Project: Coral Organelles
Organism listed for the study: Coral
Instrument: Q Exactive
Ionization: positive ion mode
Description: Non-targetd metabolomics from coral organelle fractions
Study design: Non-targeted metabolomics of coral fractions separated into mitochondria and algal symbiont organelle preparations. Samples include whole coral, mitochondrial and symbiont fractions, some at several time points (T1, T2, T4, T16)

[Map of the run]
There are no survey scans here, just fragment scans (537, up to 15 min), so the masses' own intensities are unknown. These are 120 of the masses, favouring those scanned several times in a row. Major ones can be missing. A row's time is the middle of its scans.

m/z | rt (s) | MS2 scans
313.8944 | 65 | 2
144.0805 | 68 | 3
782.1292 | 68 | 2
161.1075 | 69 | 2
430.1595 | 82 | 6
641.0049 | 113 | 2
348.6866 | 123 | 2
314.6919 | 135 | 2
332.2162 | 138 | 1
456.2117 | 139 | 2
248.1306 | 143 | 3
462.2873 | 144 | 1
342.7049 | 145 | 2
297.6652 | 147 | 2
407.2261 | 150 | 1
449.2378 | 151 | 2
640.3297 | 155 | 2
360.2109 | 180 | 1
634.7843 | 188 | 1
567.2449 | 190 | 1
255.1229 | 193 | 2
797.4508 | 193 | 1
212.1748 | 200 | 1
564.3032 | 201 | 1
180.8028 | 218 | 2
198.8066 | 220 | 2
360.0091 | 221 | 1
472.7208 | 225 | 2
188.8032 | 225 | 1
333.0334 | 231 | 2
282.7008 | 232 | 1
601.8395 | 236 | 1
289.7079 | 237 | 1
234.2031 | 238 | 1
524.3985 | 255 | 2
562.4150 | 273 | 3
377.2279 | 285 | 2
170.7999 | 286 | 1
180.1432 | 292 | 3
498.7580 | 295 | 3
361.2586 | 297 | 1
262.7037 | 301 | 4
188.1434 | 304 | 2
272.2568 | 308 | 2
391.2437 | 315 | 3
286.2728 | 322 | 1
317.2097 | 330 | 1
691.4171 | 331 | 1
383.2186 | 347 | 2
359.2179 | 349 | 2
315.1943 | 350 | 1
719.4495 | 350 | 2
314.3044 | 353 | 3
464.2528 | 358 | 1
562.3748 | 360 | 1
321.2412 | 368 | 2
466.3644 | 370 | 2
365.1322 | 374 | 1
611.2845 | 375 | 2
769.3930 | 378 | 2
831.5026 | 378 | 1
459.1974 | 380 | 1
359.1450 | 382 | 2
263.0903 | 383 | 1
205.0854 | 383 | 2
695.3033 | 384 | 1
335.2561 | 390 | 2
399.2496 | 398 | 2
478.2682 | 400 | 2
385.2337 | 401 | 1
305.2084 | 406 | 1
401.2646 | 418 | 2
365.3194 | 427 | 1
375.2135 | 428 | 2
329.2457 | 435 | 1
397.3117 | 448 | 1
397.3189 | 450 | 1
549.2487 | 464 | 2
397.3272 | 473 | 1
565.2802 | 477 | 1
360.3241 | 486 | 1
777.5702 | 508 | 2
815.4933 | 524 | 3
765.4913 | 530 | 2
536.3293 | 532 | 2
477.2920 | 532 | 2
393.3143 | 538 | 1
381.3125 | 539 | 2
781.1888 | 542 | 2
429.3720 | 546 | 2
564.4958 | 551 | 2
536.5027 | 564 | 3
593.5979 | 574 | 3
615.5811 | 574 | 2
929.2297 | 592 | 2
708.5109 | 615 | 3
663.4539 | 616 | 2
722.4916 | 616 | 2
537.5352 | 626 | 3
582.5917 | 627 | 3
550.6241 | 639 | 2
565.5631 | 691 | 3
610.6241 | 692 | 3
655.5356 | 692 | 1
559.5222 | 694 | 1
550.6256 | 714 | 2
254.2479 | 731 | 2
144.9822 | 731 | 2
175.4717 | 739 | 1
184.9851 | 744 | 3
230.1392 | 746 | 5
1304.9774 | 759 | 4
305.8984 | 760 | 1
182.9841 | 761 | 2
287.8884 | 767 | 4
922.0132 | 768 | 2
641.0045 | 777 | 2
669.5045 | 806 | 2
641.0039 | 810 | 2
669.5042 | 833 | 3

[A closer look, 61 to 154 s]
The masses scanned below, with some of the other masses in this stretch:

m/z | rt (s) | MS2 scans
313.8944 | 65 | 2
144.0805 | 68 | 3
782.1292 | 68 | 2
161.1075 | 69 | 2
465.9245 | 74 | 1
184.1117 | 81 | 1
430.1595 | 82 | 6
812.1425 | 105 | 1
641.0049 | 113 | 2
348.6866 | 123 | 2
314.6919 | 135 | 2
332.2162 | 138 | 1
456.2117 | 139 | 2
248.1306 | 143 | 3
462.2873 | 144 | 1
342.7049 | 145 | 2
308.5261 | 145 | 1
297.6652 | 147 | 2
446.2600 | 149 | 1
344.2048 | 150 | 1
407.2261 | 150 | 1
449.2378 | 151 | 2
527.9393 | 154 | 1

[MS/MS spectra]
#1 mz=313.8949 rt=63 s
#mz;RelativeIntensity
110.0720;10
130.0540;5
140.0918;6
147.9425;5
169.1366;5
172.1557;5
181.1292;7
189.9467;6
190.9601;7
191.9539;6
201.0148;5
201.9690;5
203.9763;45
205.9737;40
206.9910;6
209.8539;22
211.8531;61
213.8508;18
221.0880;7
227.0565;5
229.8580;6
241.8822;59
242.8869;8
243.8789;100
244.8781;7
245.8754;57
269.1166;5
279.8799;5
Reads as inorganic or metal-containing ion. Confidence 0.80.

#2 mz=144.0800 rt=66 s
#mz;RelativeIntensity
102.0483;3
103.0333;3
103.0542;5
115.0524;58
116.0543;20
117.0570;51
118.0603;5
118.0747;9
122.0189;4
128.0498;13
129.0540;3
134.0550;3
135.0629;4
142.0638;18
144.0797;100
Small ions: 128.0498 C9H6N+, 103.0542 C8H7+. No confident formula. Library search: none.

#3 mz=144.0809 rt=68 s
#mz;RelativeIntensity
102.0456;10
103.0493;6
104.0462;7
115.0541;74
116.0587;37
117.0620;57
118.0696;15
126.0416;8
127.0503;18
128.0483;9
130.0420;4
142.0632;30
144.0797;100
Ion formula C10H10N+; adduct and structure open. A better scan would help confirm this.

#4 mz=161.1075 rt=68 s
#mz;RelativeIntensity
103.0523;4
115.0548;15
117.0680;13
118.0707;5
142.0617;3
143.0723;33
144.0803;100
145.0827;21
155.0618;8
[M+H]+ of C10H12N2, probably Tryptamine, NCCc1c[nH]c2ccccc12. Confidence 0.83. Likely class: Indoles and derivatives.
Assigned peaks:
- m/z 115.0548 C9H7+ (CH6N2 lost)
- m/z 143.0723 C10H9N+•
- m/z 144.0803 C10H10N+ (NH3 lost)
Ranked candidates for C10H12N2 [M+H]+:
- Tryptamine, NCCc1c[nH]c2ccccc12 (0.83)
- something else (0.17)

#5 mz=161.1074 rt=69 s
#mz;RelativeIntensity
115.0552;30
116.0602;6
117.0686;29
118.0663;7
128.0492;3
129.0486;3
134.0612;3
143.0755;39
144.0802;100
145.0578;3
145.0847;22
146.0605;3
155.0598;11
Ion formula C10H13N2+; adduct and structure open. This ion alone may not settle the call. Confidence 0.94.
Assigned peaks:
- m/z 115.0552 C9H7+ (CH6N2 lost)
- m/z 144.0802 C10H10N+ (NH3 lost)

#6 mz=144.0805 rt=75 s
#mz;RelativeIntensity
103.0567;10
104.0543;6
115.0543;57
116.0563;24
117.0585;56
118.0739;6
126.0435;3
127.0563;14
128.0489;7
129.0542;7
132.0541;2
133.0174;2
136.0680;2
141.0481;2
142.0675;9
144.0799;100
Appears at about the same time as scan 4, and the two masses fit one molecule, C10H12N2, as [M+H]+ there and [M+H-NH3]+ here. So this ion is probably C10H10N+.

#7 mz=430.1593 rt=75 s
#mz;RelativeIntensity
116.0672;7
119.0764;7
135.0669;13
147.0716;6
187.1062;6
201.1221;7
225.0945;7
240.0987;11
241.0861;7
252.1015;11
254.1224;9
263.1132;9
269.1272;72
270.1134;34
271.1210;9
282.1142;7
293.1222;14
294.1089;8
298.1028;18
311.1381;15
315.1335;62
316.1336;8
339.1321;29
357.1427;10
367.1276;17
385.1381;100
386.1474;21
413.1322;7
Likely formula C21H23N3O7 ([M+H]+, ion C21H24N3O7+).

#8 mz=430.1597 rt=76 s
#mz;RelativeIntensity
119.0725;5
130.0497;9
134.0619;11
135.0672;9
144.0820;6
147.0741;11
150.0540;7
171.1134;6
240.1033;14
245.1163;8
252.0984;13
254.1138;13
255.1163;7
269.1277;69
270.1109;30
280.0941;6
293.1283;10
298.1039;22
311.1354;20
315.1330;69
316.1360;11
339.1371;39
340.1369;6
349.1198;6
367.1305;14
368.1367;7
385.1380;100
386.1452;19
Likely formula C21H23N3O7 ([M+H]+, ion C21H24N3O7+). Confidence 0.85. Likely class: Carboxylic acids and derivatives.
Assigned peaks:
- m/z 130.0497 C5H8NO3+
- m/z 171.1134 C8H15N2O2+
- m/z 252.0984 C11H14N3O4+
- m/z 254.1138 C11H16N3O4+
- m/z 255.1163 C20H15+
- m/z 269.1277 C16H17N2O2+
- m/z 270.1109 C13H18O6+•
- m/z 293.1283 C18H17N2O2+
- m/z 298.1039 C12H16N3O6+
- m/z 311.1354 C15H21NO6+•
- m/z 315.1330 C17H19N2O4+
- m/z 349.1198 C20H17N2O4+
- m/z 367.1305 C20H19N2O5+ (CH5NO2 lost)
Ranked candidates for C21H23N3O7 [M+H]+:
- NC1Cc2ccc(O)c(c2)Oc2ccc(cc2)CC(C(=O)O)NC(=O)C(CO)NC1=O (0.48)
- NC1Cc2cc(ccc2O)-c2ccc(O)c(c2)CC(C(=O)O)NC(=O)C(CO)NC1=O (0.09)
- something else (0.43)

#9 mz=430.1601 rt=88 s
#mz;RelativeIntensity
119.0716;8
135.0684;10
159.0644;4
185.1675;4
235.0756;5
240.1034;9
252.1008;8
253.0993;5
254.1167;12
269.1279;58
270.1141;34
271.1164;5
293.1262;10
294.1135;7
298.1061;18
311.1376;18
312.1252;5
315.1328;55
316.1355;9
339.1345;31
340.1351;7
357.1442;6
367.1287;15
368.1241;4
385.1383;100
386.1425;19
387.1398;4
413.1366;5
Likely formula C21H23N3O7 ([M+H]+, ion C21H24N3O7+). Confidence 0.86. Likely class: Carboxylic acids and derivatives.
Assigned peaks:
- m/z 159.0644 C7H11O4+
- m/z 235.0756 C16H11O2+
- m/z 269.1279 C16H17N2O2+
- m/z 293.1262 C15H19NO5+•
- m/z 294.1135 C18H16NO3+
- m/z 298.1061 C14H18O7+•
- m/z 311.1376 C15H21NO6+•
- m/z 339.1345 C19H19N2O4+ (C2H5NO3 lost)
- m/z 357.1442 C19H21N2O5+ (C2H3NO2 lost)
- m/z 367.1287 C20H19N2O5+ (CH5NO2 lost)
- m/z 368.1241 C19H18N3O5+ (C2H6O2 lost)
- m/z 385.1383 C20H21N2O6+ (CH3NO lost)
Ranked candidates for C21H23N3O7 [M+H]+:
- NC1Cc2ccc(O)c(c2)Oc2ccc(cc2)CC(C(=O)O)NC(=O)C(CO)NC1=O (0.48)
- NC1Cc2cc(ccc2O)-c2ccc(O)c(c2)CC(C(=O)O)NC(=O)C(CO)NC1=O (0.09)
- something else (0.43)

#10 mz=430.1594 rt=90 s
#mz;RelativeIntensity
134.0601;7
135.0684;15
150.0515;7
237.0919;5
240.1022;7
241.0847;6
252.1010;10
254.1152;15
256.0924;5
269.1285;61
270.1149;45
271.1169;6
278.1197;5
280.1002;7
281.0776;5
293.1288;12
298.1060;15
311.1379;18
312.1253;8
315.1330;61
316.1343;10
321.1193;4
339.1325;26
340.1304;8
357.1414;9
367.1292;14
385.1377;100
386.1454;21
Likely formula C21H23N3O7 ([M+H]+, ion C21H24N3O7+). Confidence 0.86. Likely class: Carboxylic acids and derivatives.
Assigned peaks:
- m/z 134.0601 C8H8NO+
- m/z 135.0684 C8H9NO+•
- m/z 150.0515 C3H8N3O4+
- m/z 237.0919 C16H13O2+
- m/z 240.1022 C15H14NO2+
- m/z 254.1152 C13H18O5+•
- m/z 256.0924 C10H14N3O5+
- m/z 269.1285 C16H17N2O2+
- m/z 270.1149 C19H14N2+•
- m/z 281.0776 C12H13N2O6+
- m/z 293.1288 C18H17N2O2+
- m/z 298.1060 C14H18O7+•
- m/z 315.1330 C17H19N2O4+
- m/z 339.1325 C16H21NO7+•
- m/z 340.1304 C18H18N3O4+ (C3H6O3 lost)
- m/z 367.1292 C20H19N2O5+ (CH5NO2 lost)
Ranked candidates for C21H23N3O7 [M+H]+:
- NC1Cc2ccc(O)c(c2)Oc2ccc(cc2)CC(C(=O)O)NC(=O)C(CO)NC1=O (0.48)
- NC1Cc2cc(ccc2O)-c2ccc(O)c(c2)CC(C(=O)O)NC(=O)C(CO)NC1=O (0.09)
- something else (0.43)

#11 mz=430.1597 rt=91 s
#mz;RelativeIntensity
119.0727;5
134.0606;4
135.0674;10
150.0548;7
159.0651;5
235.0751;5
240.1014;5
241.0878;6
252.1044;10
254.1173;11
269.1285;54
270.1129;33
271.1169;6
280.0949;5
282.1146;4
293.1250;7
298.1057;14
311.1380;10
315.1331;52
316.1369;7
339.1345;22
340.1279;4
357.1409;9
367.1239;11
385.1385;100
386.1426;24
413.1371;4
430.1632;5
Likely formula C21H23N3O7 ([M+H]+, ion C21H24N3O7+). Confidence 0.86. Likely class: Carboxylic acids and derivatives.
Assigned peaks:
- m/z 134.0606 C8H8NO+
- m/z 135.0674 C8H9NO+•
- m/z 150.0548 C8H8NO2+
- m/z 159.0651 C7H11O4+
- m/z 235.0751 C16H11O2+
- m/z 240.1014 C15H14NO2+
- m/z 254.1173 C16H16NO2+
- m/z 269.1285 C16H17N2O2+
- m/z 270.1129 C16H16NO3+
- m/z 298.1057 C14H18O7+•
- m/z 315.1331 C17H19N2O4+
- m/z 339.1345 C19H19N2O4+ (C2H5NO3 lost)
- m/z 385.1385 C20H21N2O6+ (CH3NO lost)
- m/z 430.1632 C21H24N3O7+ (precursor)
Ranked candidates for C21H23N3O7 [M+H]+:
- NC1Cc2ccc(O)c(c2)Oc2ccc(cc2)CC(C(=O)O)NC(=O)C(CO)NC1=O (0.48)
- NC1Cc2cc(ccc2O)-c2ccc(O)c(c2)CC(C(=O)O)NC(=O)C(CO)NC1=O (0.09)
- something else (0.43)

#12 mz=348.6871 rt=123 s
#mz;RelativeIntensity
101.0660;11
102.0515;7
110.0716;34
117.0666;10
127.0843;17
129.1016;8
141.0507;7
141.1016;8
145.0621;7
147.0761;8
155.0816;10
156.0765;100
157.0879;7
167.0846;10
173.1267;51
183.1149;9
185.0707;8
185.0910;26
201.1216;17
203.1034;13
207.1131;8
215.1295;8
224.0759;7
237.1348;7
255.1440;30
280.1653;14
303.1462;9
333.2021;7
Small ions: 147.0761 C5H11N2O3+, 110.0716 C5H8N3+. No confident formula. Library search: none.

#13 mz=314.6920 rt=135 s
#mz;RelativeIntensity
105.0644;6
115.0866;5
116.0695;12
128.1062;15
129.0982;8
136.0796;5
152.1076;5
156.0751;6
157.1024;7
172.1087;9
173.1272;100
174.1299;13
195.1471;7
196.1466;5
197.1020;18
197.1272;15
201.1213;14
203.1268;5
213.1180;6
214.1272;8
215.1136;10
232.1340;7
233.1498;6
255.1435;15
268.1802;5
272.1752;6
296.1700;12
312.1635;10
No confident formula. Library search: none.

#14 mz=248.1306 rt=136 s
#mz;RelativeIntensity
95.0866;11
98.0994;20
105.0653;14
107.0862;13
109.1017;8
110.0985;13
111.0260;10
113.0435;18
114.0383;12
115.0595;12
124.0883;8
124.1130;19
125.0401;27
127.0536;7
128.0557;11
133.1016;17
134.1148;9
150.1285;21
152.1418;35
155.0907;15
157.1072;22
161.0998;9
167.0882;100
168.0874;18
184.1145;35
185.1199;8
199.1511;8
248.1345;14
Losses from the precursor: CH2O2 + H2O to 184.1145. Small ions: 150.1285 C10H16N+, 109.1017 C8H13+, 107.0862 C8H11+, 105.0653 C3H9N2O2+. No confident formula. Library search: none.

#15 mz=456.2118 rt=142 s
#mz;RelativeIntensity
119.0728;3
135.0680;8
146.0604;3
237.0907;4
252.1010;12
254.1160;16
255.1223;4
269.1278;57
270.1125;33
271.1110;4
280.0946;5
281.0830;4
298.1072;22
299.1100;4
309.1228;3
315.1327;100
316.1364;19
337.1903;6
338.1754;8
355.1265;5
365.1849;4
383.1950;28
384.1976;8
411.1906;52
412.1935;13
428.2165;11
Ion formula C24H30N3O6+; adduct and structure open.

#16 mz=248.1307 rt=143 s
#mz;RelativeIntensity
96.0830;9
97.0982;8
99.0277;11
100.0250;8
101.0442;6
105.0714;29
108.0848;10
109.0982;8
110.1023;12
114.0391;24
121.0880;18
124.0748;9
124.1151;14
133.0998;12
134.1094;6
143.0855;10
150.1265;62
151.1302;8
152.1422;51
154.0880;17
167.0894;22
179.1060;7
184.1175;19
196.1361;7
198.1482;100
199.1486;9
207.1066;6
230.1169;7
Best ion formula, uncertain: C11H22NO3S+. This spectrum alone may not be enough to confirm it.

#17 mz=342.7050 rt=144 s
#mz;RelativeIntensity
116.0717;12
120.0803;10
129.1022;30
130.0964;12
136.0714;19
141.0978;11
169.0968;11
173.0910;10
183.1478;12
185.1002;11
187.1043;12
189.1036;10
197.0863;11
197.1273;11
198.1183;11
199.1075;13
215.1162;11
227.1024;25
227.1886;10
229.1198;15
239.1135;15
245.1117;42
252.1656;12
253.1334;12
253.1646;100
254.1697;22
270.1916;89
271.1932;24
Small ions: 129.1022 C6H13N2O+, 120.0803 C8H10N+. No confident formula. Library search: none.

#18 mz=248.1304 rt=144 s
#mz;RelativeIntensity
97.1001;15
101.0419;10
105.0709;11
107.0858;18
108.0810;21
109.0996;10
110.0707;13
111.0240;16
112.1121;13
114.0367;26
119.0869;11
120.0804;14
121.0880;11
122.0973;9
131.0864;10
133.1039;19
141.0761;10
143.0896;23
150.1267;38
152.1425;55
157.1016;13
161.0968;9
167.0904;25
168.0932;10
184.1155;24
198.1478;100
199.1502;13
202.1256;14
Best ion formula, uncertain: C11H22NO3S+. A better scan would help confirm this. Confidence 0.54.
Assigned peaks:
- m/z 101.0419 C5H9S+
- m/z 105.0709 C8H9+
- m/z 107.0858 C8H11+
- m/z 108.0810 C7H10N+
- m/z 112.1121 C7H14N+
- m/z 114.0367 C5H8NS+
- m/z 120.0804 C8H10N+
- m/z 121.0880 C8H11N+•
- m/z 122.0973 C8H12N+
- m/z 131.0864 C10H11+
- m/z 133.1039 C7H17S+
- m/z 143.0896 C8H15S+
- m/z 152.1425 C10H18N+ (CH4O3S lost)
- m/z 161.0968 C11H13O+
- m/z 184.1155 C10H18NS+ (CH2O2 + H2O lost)
- m/z 202.1256 C10H20NOS+ (CH2O2 lost)

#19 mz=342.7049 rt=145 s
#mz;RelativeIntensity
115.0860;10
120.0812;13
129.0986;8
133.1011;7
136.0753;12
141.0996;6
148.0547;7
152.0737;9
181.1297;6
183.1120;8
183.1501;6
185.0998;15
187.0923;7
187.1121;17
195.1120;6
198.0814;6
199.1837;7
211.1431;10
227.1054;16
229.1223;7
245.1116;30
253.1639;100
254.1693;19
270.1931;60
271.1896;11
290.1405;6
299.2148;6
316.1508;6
Small ions: 133.1011 C10H13+, 120.0812 C8H10N+, 115.0860 C5H11N2O+. No confident formula. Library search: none.

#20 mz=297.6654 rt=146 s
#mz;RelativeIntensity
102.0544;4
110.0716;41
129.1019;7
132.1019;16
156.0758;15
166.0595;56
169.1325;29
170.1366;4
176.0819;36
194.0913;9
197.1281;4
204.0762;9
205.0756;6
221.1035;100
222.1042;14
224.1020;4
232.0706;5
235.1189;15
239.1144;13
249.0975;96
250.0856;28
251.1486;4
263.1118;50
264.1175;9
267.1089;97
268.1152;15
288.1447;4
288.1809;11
No confident formula. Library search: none.

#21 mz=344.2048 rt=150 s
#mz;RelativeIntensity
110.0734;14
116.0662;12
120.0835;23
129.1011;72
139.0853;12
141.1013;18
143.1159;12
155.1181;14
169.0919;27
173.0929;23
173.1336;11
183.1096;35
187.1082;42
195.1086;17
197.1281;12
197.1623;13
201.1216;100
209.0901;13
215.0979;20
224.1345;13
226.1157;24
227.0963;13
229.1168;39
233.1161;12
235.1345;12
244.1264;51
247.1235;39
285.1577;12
Small ions: 155.1181 C8H15N2O+. No confident formula. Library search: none.

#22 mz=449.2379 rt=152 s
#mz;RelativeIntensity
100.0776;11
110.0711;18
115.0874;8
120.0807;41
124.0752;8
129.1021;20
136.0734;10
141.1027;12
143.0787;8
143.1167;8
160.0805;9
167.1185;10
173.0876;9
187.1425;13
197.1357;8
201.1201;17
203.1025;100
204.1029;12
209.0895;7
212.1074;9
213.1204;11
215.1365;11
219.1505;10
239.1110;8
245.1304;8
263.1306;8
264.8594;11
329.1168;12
Small ions: 167.1185 C9H15N2O+, 141.1027 C7H13N2O+, 129.1021 C6H13N2O+, 120.0807 C8H10N+, 110.0711 C5H8N3+. No confident formula. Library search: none.

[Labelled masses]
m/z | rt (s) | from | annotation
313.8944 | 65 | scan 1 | probably an inorganic or metal-containing ion
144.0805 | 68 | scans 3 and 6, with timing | probably [M+H-NH3]+ of the molecule that gives 161.1075 (likely Tryptamine)
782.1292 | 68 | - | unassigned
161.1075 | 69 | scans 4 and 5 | likely Tryptamine, C10H12N2 [M+H]+
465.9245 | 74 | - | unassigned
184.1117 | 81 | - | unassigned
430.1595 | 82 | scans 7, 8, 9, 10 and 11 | probably C21H23N3O7 [M+H]+
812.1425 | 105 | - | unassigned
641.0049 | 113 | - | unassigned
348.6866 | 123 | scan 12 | unassigned
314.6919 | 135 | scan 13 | unassigned
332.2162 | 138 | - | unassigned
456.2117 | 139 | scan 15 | probably C24H30N3O6+
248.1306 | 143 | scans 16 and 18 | tentatively C11H22NO3S+
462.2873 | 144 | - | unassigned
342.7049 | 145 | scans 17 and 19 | unassigned
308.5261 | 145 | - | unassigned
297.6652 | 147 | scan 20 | unassigned
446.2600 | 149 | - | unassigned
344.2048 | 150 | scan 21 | unassigned
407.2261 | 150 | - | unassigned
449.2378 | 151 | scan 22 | unassigned
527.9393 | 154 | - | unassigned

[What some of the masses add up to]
- At 69 s, 2 masses probably come from one molecule, likely Tryptamine (C10H12N2): 161.1075 [M+H]+ and 144.0805 [M+H-NH3]+.